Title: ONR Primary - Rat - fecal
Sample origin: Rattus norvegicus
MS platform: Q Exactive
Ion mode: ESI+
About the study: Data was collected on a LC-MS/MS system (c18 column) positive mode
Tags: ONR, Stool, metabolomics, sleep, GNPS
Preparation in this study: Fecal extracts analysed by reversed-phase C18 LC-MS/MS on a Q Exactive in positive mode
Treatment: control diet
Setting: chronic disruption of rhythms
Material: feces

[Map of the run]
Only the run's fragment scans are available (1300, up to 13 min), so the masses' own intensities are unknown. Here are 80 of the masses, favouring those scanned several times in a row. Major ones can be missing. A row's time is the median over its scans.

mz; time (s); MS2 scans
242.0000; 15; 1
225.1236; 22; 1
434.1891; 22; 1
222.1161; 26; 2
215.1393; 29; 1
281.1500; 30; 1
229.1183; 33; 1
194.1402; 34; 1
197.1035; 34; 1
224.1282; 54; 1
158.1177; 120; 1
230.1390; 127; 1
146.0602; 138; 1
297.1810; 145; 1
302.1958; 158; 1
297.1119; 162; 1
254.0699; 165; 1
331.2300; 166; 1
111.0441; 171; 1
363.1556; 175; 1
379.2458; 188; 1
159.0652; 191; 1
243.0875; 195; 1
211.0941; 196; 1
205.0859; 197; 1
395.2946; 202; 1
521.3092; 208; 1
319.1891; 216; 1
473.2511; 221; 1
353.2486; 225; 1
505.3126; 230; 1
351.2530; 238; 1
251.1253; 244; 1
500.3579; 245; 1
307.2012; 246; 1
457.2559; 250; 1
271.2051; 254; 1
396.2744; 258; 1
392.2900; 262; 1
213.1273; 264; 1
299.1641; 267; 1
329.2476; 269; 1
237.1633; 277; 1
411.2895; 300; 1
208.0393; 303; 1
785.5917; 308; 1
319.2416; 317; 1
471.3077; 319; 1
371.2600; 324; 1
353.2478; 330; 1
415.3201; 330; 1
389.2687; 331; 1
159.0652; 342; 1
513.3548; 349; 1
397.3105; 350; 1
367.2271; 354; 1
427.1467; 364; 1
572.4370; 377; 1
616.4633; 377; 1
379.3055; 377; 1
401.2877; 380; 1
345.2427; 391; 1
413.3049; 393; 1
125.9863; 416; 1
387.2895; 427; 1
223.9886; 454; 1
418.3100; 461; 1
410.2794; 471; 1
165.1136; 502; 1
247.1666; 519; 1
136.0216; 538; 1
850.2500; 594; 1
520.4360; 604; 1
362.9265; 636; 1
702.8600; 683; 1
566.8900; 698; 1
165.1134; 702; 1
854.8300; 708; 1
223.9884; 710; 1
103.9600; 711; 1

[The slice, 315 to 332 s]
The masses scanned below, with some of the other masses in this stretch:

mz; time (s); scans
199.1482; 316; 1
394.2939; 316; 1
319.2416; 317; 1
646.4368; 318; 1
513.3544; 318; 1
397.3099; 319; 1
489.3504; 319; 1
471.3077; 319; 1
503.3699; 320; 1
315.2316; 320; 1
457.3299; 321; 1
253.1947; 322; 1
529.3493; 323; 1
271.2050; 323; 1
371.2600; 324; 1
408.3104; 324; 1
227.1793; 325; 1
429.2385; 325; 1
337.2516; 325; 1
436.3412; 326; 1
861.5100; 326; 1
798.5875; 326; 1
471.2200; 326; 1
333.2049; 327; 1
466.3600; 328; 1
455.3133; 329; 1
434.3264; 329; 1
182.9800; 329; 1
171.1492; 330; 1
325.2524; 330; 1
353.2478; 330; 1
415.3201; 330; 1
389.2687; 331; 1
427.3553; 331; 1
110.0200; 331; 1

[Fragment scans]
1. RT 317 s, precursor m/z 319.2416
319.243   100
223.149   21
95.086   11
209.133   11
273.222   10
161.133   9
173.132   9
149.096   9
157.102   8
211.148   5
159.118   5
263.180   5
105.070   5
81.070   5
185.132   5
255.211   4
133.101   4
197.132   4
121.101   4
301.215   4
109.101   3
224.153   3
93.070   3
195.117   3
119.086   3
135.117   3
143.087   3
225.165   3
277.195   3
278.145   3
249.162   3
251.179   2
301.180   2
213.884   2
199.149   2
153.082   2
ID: Best ion formula, uncertain: C24H31+. This scan alone may not settle the call.
Peak assignments:
81.070 C6H9+
93.070 C7H9+
95.086 C7H11+
105.070 C8H9+
109.101 C8H13+
119.086 C9H11+
121.101 C9H13+
133.101 C10H13+
135.117 C10H15+
143.087 C11H11+
157.102 C12H13+
159.118 C12H15+
161.133 C12H17+
173.132 C13H17+
185.132 C14H17+
195.117 C15H15+
197.132 C15H17+
199.149 C15H19+
209.133 C16H17+
211.148 C16H19+
223.149 C17H19+ (loss of C7H12)
251.179 C19H23+ (loss of C5H8)
255.211 C19H27+ (loss of C5H4)
263.180 C20H23+ (loss of C4H8)
277.195 C21H25+ (loss of C3H6)
319.243 C24H31+ (precursor)

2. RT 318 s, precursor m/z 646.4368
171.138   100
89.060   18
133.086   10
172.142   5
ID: Likely CCCCCCCC(=O)OCCOCCOCCOCCOCCOCCOCCOCCOCCOCCOCCO (C30H60O13, [M+NH4]+). Likely class: Fatty Acyls.
Structure candidates for C30H60O13 [M+NH4]+, most likely first:
CCCCCCCC(=O)OCCOCCOCCOCCOCCOCCOCCOCCOCCOCCOCCO, p=73%
CCCCC(CC)C(=O)OCCOCCOCCOCCOCCOCCOCCOCCOCCOCCOCCO, p=7%
none of these, p=20%
Peak assignments:
89.060 C4H9O2+ (*CCOCCO)
133.086 C6H13O3+ (*CCOCCOCCO)
171.138 C10H19O2+ (*CCOC(=O)CCCCCCC)

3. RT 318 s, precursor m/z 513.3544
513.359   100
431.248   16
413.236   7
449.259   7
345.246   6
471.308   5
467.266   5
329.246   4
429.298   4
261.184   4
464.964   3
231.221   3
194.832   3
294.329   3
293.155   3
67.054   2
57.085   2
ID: Neutral losses: C3H6 to 471.308. By mass alone: 67.054 C5H7+.

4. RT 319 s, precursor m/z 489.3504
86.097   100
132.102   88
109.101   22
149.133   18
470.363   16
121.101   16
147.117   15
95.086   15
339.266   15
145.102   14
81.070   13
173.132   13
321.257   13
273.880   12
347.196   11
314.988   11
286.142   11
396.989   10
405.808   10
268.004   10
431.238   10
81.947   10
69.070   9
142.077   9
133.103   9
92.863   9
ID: By mass alone: 173.132 C13H17+, 149.133 C11H17+, 147.117 C11H15+, 145.102 C11H13+, 132.102 C6H14NO2+, 121.101 C9H13+, 109.101 C8H13+, 95.086 C7H11+, 86.097 C5H12N+, 81.070 C6H9+, 69.070 C5H9+.

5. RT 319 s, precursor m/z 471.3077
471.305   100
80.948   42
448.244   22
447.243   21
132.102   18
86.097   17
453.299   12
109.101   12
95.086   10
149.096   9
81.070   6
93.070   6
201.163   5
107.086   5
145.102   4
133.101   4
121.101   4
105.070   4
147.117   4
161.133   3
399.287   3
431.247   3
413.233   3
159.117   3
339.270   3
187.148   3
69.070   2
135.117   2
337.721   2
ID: Neutral losses: H2O to 453.299. By mass alone: 161.133 C12H17+, 159.117 C12H15+, 147.117 C11H15+, 145.102 C11H13+, 135.117 C10H15+, 133.101 C10H13+, 132.102 C6H14NO2+, 121.101 C9H13+, 109.101 C8H13+, 107.086 C8H11+, 105.070 C8H9+, 95.086 C7H11+, 93.070 C7H9+, 86.097 C5H12N+, 81.070 C6H9+, 69.070 C5H9+.

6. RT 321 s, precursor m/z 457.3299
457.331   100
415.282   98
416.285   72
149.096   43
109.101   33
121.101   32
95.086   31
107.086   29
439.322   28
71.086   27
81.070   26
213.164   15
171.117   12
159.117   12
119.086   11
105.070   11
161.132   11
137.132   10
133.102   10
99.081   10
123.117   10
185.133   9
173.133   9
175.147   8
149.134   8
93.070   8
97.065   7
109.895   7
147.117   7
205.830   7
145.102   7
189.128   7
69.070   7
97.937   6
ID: Best ion formula, uncertain: C29H45O4+. This scan alone may not settle the call.
Structure candidates for C29H44O4 [M+H]+, most likely first:
CC(C)=CCCC1=C2C(CC3(C)C2CC(O)C2C4(C)CCC(O)C(C)C4CCC23C)OC1=O, p=22%
CC1(C)CC2C3=CCC4C5(C)CCC(O)C(C)(C=O)C5CCC4(C)C3(C)CC(=O)C2CC1O, p=3%
none of these, p=75%
Peak assignments:
69.070 C5H9+
71.086 C5H11+
81.070 C6H9+
93.070 C7H9+
95.086 C7H11+
97.065 C6H9O+
99.081 C6H11O+
105.070 C8H9+
107.086 C8H11+
109.101 C8H13+
119.086 C9H11+
121.101 C9H13+
123.117 C9H15+
133.102 C10H13+
137.132 C10H17+
145.102 C11H13+
147.117 C11H15+
149.096 C10H13O+
149.134 C11H17+
159.117 C12H15+
161.132 C12H17+
171.117 C13H15+
173.133 C13H17+
185.133 C14H17+
189.128 C13H17O+
213.164 C16H21+
439.322 C29H43O3+ (loss of H2O)
457.331 C29H45O4+ (precursor)

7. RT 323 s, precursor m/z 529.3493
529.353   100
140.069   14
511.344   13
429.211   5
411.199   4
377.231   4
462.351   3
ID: Composition C30H50NaO6+; not identified further. This scan alone may not settle the call.

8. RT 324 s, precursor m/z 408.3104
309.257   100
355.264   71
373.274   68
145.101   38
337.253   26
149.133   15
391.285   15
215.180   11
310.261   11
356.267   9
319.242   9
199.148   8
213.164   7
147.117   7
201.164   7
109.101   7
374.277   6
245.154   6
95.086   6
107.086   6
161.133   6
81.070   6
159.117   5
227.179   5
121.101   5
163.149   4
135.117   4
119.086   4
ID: Tentative: 12-Ketolithocholic acid (C24H38O4, [M+NH4]+), CC(CCC(=O)O)C1CCC2C3CCC4CC(O)CCC4(C)C3CC(=O)C12C, or a close isomer. Class: Lipids and lipid-like molecules > Steroids and steroid derivatives.
Peak assignments:
81.070 C6H9+
95.086 C7H11+
107.086 C8H11+
109.101 C8H13+
119.086 C9H11+
121.101 C9H13+
135.117 C10H15+
145.101 C11H13+
147.117 C11H15+
149.133 C11H17+
159.117 C12H15+
161.133 C12H17+
163.149 C12H19+
199.148 C15H19+
201.164 C15H21+
213.164 C16H21+
215.180 C16H23+
309.257 C23H33+
337.253 C24H33O+
355.264 C24H35O2+ (loss of 2 H2O + NH3)
373.274 C24H37O3+ (loss of H2O + NH3)
391.285 C24H39O4+ (loss of NH3)

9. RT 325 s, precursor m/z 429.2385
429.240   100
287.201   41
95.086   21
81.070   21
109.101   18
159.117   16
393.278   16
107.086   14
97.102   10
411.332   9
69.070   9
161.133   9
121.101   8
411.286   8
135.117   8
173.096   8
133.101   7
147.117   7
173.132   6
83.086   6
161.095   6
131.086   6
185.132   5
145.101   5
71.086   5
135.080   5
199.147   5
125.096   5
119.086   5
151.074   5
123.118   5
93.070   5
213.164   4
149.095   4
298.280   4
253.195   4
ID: Appears at about the same time as scan 8, and together they fit one molecule, C24H38O4, as [M+NH4]+ there and [M+K]+ here. The ion is then C24H38KO4+.
Peak assignments:
69.070 C5H9+
71.086 C5H11+
81.070 C6H9+
83.086 C6H11+
93.070 C7H9+
95.086 C7H11+
97.102 C7H13+
107.086 C8H11+
109.101 C8H13+
119.086 C9H11+
121.101 C9H13+
123.118 C9H15+
125.096 C8H13O+
131.086 C10H11+
133.101 C10H13+
135.080 C9H11O+
135.117 C10H15+
145.101 C11H13+
147.117 C11H15+
159.117 C12H15+
161.095 C11H13O+
161.133 C12H17+
173.096 C12H13O+
173.132 C13H17+
185.132 C14H17+
213.164 C16H21+
253.195 C19H25+
287.201 C19H27O2+
429.240 C24H38KO4+ (precursor)

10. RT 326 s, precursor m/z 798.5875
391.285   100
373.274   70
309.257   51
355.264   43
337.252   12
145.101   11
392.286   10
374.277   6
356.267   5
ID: Appears at about the same time as scan 8, and the two masses fit one molecule, C24H38O4, as [M+NH4]+ there and [2M+NH4]+ here. [2M+NH4]+ of C24H38O4; probably 12-Ketolithocholic acid, CC(CCC(=O)O)C1CCC2C3CCC4CC(O)CCC4(C)C3CC(=O)C12C or a near isomer. Likely class: Steroids and steroid derivatives. This ion alone may not settle the call.
Peak assignments:
145.101 C11H13+
309.257 C23H33+
337.252 C24H33O+
355.264 C24H35O2+
373.274 C24H37O3+
391.285 C24H39O4+

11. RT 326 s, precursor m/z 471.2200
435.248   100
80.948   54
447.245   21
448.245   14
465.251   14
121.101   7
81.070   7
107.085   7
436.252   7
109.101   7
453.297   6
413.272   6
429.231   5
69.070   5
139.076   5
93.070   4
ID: By mass alone: 121.101 C9H13+, 109.101 C8H13+, 107.085 C8H11+, 81.070 C6H9+.

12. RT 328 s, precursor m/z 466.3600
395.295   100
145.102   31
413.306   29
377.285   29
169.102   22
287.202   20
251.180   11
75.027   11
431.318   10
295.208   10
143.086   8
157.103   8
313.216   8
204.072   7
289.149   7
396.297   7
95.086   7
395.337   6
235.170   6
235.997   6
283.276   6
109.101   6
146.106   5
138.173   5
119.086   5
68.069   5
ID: By mass alone: 169.102 C13H13+, 145.102 C11H13+, 143.086 C11H11+, 119.086 C9H11+, 109.101 C8H13+, 95.086 C7H11+.

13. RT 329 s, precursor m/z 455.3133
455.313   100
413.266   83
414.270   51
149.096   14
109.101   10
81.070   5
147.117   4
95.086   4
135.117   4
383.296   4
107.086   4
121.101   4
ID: Best ion formula, uncertain: C27H44NaO4+. This scan alone may not settle the call.
Structure candidates for C27H44O4 [M+Na]+, most likely first:
Calcitetrol, C=C1C(=CC=C2CCCC3(C)C2CCC3C(C)CCC(O)C(C)(C)O)CC(O)CC1O, p=20%
none of these, p=80%
Peak assignments:
81.070 C6H9+
95.086 C7H11+
107.086 C8H11+
109.101 C8H13+
121.101 C9H13+
135.117 C10H15+
147.117 C11H15+
149.096 C10H13O+
383.296 C26H39O2+
413.266 C24H38NaO4+ (loss of C3H6)
455.313 C27H44NaO4+ (precursor)

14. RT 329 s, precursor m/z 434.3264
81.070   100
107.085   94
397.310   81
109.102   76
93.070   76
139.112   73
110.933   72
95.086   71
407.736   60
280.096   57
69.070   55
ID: Best ion formula, uncertain: C26H44NO4+.
Peak assignments:
69.070 C5H9+
81.070 C6H9+
93.070 C7H9+
95.086 C7H11+
107.085 C8H11+
109.102 C8H13+
139.112 C9H15O+

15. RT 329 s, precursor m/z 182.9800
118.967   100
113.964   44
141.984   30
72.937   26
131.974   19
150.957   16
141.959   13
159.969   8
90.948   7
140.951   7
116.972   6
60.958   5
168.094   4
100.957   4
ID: Reads as inorganic or metal-containing ion.

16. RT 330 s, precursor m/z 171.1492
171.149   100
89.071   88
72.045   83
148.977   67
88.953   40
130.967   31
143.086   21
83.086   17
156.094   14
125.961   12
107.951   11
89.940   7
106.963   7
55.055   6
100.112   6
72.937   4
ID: Composition C9H19N2O+; not identified further.

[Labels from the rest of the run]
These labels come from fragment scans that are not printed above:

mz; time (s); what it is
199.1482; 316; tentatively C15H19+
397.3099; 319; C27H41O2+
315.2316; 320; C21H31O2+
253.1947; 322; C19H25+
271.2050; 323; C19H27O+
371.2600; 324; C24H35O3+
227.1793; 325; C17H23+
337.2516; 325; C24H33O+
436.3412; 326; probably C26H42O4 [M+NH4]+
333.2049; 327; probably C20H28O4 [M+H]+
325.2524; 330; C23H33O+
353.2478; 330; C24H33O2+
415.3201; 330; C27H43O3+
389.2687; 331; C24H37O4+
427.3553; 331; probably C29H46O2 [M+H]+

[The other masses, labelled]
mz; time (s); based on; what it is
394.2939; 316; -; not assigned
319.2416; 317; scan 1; tentatively C24H31+
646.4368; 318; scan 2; likely CCCCCCCC(=O)OCCOCCOCCOCCOCCOCCOCCOCCOCCOCCOCCO, C30H60O13 [M+NH4]+, usually a lab contaminant
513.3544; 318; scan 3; not assigned
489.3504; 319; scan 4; not assigned
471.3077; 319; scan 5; not assigned
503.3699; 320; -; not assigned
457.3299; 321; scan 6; tentatively C29H45O4+
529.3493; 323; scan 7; probably C30H50NaO6+
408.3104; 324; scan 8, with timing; probably [M+NH4]+ of the molecule that gives 798.5875 (likely 12-Ketolithocholic acid or an isomer)
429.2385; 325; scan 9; probably C24H38O4 [M+K]+
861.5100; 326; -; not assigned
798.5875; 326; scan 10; likely 12-Ketolithocholic acid or an isomer, C24H38O4 [2M+NH4]+
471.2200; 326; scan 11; not assigned
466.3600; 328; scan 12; not assigned
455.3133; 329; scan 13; tentatively C27H44NaO4+
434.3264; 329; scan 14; tentatively C26H44NO4+
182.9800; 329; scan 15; probably an inorganic or metal-containing ion
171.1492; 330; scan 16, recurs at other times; probably C9H19N2O+ (perhaps background, or a peak's tail)
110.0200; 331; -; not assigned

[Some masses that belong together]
- At 326 s, 2 masses probably come from one molecule, likely 12-Ketolithocholic acid or an isomer (C24H38O4): 798.5875 [2M+NH4]+ and 408.3104 [M+NH4]+.